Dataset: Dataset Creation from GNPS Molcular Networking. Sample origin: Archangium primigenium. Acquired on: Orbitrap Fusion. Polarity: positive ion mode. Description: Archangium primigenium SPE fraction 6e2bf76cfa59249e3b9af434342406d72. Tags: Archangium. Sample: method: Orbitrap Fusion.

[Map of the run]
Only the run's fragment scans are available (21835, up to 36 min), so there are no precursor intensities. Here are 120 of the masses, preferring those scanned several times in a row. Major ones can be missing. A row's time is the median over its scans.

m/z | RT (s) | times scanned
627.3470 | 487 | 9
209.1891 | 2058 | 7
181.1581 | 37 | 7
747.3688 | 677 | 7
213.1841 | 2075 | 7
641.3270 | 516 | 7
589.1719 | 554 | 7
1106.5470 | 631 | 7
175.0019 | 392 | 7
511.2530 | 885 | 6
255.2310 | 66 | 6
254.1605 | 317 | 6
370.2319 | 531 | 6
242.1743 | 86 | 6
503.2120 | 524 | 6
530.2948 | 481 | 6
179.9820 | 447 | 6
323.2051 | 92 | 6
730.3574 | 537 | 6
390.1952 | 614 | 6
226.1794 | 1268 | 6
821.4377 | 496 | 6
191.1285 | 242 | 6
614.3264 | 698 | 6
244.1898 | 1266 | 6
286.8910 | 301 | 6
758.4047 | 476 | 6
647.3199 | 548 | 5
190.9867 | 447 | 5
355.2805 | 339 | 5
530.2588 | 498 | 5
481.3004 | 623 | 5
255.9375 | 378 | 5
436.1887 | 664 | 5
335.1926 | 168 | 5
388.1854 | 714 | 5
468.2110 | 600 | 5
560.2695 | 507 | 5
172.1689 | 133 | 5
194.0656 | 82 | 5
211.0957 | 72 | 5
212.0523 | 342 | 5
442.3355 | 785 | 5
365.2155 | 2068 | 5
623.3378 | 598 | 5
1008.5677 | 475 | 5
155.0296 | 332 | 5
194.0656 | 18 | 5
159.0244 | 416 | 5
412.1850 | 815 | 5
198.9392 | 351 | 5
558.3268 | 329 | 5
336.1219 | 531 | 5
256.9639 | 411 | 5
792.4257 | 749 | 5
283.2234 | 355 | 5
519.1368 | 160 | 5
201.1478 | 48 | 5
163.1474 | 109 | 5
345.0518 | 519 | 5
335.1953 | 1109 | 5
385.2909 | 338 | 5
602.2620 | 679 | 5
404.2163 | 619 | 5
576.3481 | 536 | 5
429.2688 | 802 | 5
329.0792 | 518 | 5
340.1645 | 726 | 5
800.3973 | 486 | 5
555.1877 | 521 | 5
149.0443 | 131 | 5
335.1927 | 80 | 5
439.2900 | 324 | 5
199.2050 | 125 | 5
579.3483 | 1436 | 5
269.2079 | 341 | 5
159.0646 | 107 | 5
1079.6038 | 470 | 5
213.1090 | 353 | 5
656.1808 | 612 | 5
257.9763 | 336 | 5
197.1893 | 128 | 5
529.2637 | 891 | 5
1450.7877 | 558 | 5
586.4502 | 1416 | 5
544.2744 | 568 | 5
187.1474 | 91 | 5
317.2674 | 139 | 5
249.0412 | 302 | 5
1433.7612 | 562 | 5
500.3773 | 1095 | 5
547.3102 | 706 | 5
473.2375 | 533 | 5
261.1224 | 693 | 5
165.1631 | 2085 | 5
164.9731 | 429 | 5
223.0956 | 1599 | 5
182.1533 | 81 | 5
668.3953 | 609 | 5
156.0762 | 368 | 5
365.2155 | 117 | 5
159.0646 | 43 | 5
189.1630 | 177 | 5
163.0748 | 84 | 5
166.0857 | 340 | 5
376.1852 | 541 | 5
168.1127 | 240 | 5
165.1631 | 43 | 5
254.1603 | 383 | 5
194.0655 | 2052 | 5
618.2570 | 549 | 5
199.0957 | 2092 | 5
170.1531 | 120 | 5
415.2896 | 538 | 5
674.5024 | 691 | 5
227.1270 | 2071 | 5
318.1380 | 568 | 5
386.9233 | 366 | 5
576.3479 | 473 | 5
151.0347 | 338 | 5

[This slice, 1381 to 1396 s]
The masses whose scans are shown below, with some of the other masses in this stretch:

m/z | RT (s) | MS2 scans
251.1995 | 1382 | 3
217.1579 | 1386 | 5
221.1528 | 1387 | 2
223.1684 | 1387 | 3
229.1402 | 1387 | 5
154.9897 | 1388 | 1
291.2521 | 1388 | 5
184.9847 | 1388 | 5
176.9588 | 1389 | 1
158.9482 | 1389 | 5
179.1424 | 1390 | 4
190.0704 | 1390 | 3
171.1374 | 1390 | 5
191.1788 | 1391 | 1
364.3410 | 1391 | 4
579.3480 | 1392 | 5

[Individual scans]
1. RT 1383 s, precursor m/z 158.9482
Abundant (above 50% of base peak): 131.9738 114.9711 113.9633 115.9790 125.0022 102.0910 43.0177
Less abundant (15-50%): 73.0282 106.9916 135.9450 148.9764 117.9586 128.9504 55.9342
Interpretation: Probably not a sample metabolite as such: iron adduct ion, FeC2H3N2O3+. (p = 0.97)

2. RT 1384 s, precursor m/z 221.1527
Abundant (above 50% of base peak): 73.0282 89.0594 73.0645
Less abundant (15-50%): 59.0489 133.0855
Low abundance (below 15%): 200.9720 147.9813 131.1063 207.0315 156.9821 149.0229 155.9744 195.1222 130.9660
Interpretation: Ion formula C14H21O2+; adduct and structure open. (p = 0.99).
Peak formulas, by exact mass: 59.0489 C3H7O+; 73.0282 C3H5O2+; 73.0645 C4H9O+; 131.1063 C7H15O2+ loss of C7H6

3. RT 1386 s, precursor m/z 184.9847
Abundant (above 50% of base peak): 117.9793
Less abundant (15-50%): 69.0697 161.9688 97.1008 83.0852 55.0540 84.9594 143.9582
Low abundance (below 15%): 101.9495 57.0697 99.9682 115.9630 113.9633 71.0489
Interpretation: Likely inorganic or metal-containing ion. This scan alone may not settle the call. (p = 0.78)

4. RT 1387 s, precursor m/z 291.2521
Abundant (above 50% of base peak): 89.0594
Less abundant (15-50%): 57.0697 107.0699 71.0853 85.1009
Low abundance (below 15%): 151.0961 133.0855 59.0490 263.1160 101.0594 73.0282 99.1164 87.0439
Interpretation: [M+H]+ of C16H34O4; a weak lead is 2-[2-(2-decoxyethoxy)ethoxy]ethanol, CCCCCCCCCCOCCOCCOCCO or something close to it. (p = 0.55). Likely class: Organooxygen compounds.
Peak formulas, by exact mass: 57.0697 C4H9+; 59.0490 C3H7O+; 71.0853 C5H11+; 85.1009 C6H13+; 101.0594 C5H9O2+; 107.0699 C4H11O3+; 151.0961 C6H15O4+

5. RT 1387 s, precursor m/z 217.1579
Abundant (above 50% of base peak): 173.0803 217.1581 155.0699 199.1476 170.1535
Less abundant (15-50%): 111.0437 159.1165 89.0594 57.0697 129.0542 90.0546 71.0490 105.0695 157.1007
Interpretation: Ion formula probably C15H21O+.

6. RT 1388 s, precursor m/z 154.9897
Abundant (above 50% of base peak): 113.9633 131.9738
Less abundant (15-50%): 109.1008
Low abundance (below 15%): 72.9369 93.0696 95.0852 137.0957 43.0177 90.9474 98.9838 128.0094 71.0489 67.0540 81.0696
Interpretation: Probably not a sample metabolite as such: iron adduct ion, FeC4H7N2O+. (p = 0.95)

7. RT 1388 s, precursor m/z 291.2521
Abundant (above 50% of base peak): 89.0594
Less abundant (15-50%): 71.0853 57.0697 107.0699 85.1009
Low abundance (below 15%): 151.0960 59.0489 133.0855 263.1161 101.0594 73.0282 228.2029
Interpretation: [M+H]+ of C16H34O4; a weak lead is 2-[2-(2-decoxyethoxy)ethoxy]ethanol, CCCCCCCCCCOCCOCCOCCO or something close to it. (p = 0.55). Likely class: Organooxygen compounds.
Peak formulas, by exact mass: 57.0697 C4H9+; 59.0489 C3H7O+; 71.0853 C5H11+; 73.0282 C3H5O2+; 85.1009 C6H13+; 101.0594 C5H9O2+; 107.0699 C4H11O3+; 151.0960 C6H15O4+

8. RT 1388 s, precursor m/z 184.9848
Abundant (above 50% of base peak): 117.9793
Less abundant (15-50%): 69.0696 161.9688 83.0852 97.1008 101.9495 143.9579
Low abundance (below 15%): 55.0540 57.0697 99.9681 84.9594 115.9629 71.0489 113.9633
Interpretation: Formula: undetermined. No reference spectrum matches.

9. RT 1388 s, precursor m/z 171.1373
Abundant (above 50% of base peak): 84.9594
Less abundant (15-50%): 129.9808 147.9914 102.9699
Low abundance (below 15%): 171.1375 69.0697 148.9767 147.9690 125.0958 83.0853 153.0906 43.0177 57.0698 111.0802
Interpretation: Likely formula C10H18O2 ([M+H]+, ion C10H19O2+). Much of the strong signal is not assigned to this ion.

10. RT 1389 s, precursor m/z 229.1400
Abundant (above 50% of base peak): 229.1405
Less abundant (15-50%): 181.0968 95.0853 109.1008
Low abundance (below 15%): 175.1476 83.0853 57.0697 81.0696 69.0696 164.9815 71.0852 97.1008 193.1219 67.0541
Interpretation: Likely formula C10H22O4 ([M+Na]+, ion C10H22NaO4+). (p = 0.83). Likely class: Organooxygen compounds. Another ion of the same compound would help confirm this.
Peak formulas, by exact mass: 57.0697 C4H9+; 67.0541 C5H7+; 69.0696 C5H9+; 71.0852 C5H11+; 81.0696 C6H9+; 83.0853 C6H11+; 95.0853 C7H11+; 97.1008 C7H13+; 109.1008 C8H13+; 229.1405 C10H22NaO4+ precursor

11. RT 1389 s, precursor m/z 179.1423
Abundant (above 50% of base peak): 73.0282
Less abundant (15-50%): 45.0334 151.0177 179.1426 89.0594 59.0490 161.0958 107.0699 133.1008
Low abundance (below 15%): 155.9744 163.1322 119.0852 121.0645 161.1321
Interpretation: Likely formula C12H18O ([M+H]+, ion C12H19O+).

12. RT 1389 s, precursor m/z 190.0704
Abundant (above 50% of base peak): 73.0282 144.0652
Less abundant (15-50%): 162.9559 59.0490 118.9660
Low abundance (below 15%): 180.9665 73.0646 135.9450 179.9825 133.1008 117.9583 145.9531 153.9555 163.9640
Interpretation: Likely formula C7H11NO5 ([M+H]+, ion C7H12NO5+). (p = 0.88).
Peak formulas, by exact mass: 59.0490 C3H7O+; 73.0282 C3H5O2+; 73.0646 C4H9O+; 144.0652 C6H10NO3+ loss of CH2O2

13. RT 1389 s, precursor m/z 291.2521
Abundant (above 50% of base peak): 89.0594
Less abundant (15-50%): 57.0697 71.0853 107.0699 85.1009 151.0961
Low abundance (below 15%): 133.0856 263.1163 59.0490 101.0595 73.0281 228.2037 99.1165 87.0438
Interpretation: [M+H]+ of C16H34O4; a weak lead is 2-[2-(2-decoxyethoxy)ethoxy]ethanol, CCCCCCCCCCOCCOCCOCCO or something close to it. (p = 0.55). Likely class: Organooxygen compounds.
Peak formulas, by exact mass: 57.0697 C4H9+; 59.0490 C3H7O+; 71.0853 C5H11+; 73.0281 C3H5O2+; 85.1009 C6H13+; 101.0595 C5H9O2+; 107.0699 C4H11O3+; 151.0961 C6H15O4+

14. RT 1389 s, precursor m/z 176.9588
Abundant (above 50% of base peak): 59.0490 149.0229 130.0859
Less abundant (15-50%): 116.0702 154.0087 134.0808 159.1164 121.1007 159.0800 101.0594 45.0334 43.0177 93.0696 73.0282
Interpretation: Formula: undetermined. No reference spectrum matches.

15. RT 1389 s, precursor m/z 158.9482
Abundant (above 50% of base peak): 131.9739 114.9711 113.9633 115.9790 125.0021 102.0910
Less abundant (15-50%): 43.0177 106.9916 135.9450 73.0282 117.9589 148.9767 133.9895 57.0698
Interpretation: Probably not a sample metabolite as such: iron adduct ion, FeC2H3N2O3+. (p = 0.97)

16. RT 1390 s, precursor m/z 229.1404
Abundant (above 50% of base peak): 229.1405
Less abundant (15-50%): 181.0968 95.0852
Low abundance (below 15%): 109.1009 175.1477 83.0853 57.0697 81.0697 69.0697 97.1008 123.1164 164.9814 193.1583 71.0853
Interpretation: Ion formula probably C10H22NaO4+. Another ion of the same compound would help confirm this. (p = 0.64).
Peak formulas, by exact mass: 57.0697 C4H9+; 69.0697 C5H9+; 71.0853 C5H11+; 81.0697 C6H9+; 83.0853 C6H11+; 95.0852 C7H11+; 97.1008 C7H13+; 109.1009 C8H13+; 123.1164 C9H15+; 229.1405 C10H22NaO4+ precursor

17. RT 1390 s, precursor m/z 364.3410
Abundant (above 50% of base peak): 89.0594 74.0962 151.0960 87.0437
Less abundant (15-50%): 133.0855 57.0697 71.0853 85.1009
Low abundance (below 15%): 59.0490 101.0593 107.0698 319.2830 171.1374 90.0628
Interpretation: Ion formula probably C20H46NO4+. (p = 0.83).
Peak formulas, by exact mass: 57.0697 C4H9+; 59.0490 C3H7O+; 71.0853 C5H11+; 85.1009 C6H13+; 87.0437 C4H7O2+; 101.0593 C5H9O2+; 107.0698 C4H11O3+; 151.0960 C6H15O4+; 171.1374 C10H19O2+; 319.2830 C18H39O4+ loss of C2H7N

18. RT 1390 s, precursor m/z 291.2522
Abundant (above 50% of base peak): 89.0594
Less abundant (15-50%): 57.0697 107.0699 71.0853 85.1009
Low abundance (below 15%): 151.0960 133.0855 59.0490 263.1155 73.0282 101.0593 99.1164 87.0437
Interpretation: [M+H]+ of C16H34O4; a weak lead is 2-[2-(2-decoxyethoxy)ethoxy]ethanol, CCCCCCCCCCOCCOCCOCCO or something close to it. (p = 0.55). Likely class: Organooxygen compounds.
Peak formulas, by exact mass: 57.0697 C4H9+; 59.0490 C3H7O+; 71.0853 C5H11+; 73.0282 C3H5O2+; 85.1009 C6H13+; 101.0593 C5H9O2+; 107.0699 C4H11O3+; 151.0960 C6H15O4+

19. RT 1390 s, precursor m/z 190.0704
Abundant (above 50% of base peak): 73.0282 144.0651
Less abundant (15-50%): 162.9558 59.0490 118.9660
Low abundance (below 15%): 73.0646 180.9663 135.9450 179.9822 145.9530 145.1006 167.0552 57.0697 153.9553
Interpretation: Likely formula C7H11NO5 ([M+H]+, ion C7H12NO5+). (p = 0.88).
Peak formulas, by exact mass: 57.0697 C4H9+; 59.0490 C3H7O+; 73.0282 C3H5O2+; 73.0646 C4H9O+; 144.0651 C6H10NO3+ loss of CH2O2

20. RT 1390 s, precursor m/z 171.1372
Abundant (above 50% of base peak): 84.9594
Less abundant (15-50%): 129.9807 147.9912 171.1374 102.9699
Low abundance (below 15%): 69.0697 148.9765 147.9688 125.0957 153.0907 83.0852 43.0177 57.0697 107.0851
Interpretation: Likely formula C10H18O2 ([M+H]+, ion C10H19O2+). Much of the strong signal is not assigned to this ion.

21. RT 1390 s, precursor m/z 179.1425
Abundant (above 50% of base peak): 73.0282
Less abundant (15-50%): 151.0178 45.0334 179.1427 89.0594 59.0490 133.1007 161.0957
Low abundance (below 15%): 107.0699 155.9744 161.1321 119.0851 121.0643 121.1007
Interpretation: Likely formula C12H18O ([M+H]+, ion C12H19O+).

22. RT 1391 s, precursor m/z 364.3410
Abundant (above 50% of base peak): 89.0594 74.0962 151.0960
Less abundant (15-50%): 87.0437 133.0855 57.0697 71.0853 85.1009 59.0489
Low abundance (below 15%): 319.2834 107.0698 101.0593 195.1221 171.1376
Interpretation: Ion formula probably C20H46NO4+. (p = 0.83).
Peak formulas, by exact mass: 57.0697 C4H9+; 59.0489 C3H7O+; 71.0853 C5H11+; 85.1009 C6H13+; 87.0437 C4H7O2+; 101.0593 C5H9O2+; 107.0698 C4H11O3+; 151.0960 C6H15O4+; 319.2834 C18H39O4+ loss of C2H7N

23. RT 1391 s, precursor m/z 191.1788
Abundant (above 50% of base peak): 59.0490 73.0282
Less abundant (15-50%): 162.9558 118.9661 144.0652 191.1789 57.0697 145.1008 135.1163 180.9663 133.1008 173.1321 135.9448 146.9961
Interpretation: Ion formula probably C14H23+. This spectrum alone may not be enough to confirm it. Much of the strong signal is not assigned to this ion.

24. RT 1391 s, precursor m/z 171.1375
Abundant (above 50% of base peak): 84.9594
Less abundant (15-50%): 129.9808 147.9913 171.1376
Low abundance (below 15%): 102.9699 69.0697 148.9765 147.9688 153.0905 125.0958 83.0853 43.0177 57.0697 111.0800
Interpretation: Likely formula C10H18O2 ([M+H]+, ion C10H19O2+). Much of the strong signal is not assigned to this ion.

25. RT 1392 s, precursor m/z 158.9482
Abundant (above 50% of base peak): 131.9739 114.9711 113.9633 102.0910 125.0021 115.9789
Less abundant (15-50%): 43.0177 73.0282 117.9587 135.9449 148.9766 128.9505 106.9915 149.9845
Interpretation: Probably not a sample metabolite as such: iron adduct ion, FeC2H3N2O3+. (p = 0.97)

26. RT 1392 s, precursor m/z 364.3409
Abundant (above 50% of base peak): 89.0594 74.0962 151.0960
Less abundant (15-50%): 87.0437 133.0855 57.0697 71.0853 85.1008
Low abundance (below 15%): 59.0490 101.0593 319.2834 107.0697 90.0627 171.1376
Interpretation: Ion formula probably C20H46NO4+. (p = 0.83).
Peak formulas, by exact mass: 57.0697 C4H9+; 59.0490 C3H7O+; 71.0853 C5H11+; 85.1008 C6H13+; 87.0437 C4H7O2+; 101.0593 C5H9O2+; 107.0697 C4H11O3+; 151.0960 C6H15O4+; 319.2834 C18H39O4+ loss of C2H7N

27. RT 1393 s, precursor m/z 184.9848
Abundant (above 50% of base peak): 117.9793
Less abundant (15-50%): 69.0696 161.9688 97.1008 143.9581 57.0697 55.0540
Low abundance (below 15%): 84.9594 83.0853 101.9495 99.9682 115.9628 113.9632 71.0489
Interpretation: Formula: undetermined. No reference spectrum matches.

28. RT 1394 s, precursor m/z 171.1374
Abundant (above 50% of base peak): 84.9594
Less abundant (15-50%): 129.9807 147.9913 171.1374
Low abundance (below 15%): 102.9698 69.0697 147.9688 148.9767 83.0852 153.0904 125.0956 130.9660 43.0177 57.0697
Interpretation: Likely formula C10H18O2 ([M+H]+, ion C10H19O2+). Much of the strong signal is not assigned to this ion.

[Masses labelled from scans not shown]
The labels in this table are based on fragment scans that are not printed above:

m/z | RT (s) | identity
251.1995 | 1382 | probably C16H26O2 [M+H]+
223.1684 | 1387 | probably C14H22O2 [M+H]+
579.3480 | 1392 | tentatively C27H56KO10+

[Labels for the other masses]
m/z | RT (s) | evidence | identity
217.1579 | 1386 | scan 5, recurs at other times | tentatively C15H21O+ (perhaps background, or a peak's tail)
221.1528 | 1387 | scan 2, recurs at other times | C14H21O2+ (perhaps background, or a peak's tail)
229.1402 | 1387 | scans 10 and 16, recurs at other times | probably C10H22O4 [M+Na]+ (perhaps background, or a peak's tail)
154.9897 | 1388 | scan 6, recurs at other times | probably an iron adduct ion (perhaps background, or a peak's tail)
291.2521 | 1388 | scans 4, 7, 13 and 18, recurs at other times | tentatively 2-[2-(2-decoxyethoxy)ethoxy]ethanol or an isomer, C16H34O4 [M+H]+, usually a lab contaminant (perhaps background, or a peak's tail)
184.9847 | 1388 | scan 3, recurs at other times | probably an inorganic or metal-containing ion (perhaps background, or a peak's tail)
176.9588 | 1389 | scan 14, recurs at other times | unassigned (perhaps background, or a peak's tail)
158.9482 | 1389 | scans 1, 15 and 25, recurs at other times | probably an iron adduct ion (perhaps background, or a peak's tail)
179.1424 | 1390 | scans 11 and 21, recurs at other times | probably C12H18O [M+H]+ (perhaps background, or a peak's tail)
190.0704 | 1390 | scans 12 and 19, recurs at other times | probably C7H11NO5 [M+H]+ (perhaps background, or a peak's tail)
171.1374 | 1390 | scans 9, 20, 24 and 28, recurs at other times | probably C10H18O2 [M+H]+ (the spectrum may be mixed) (perhaps background, or a peak's tail)
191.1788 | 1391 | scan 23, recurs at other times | tentatively C14H23+ (the spectrum may be mixed) (perhaps background, or a peak's tail)
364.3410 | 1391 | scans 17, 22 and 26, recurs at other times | tentatively C20H46NO4+ (perhaps background, or a peak's tail)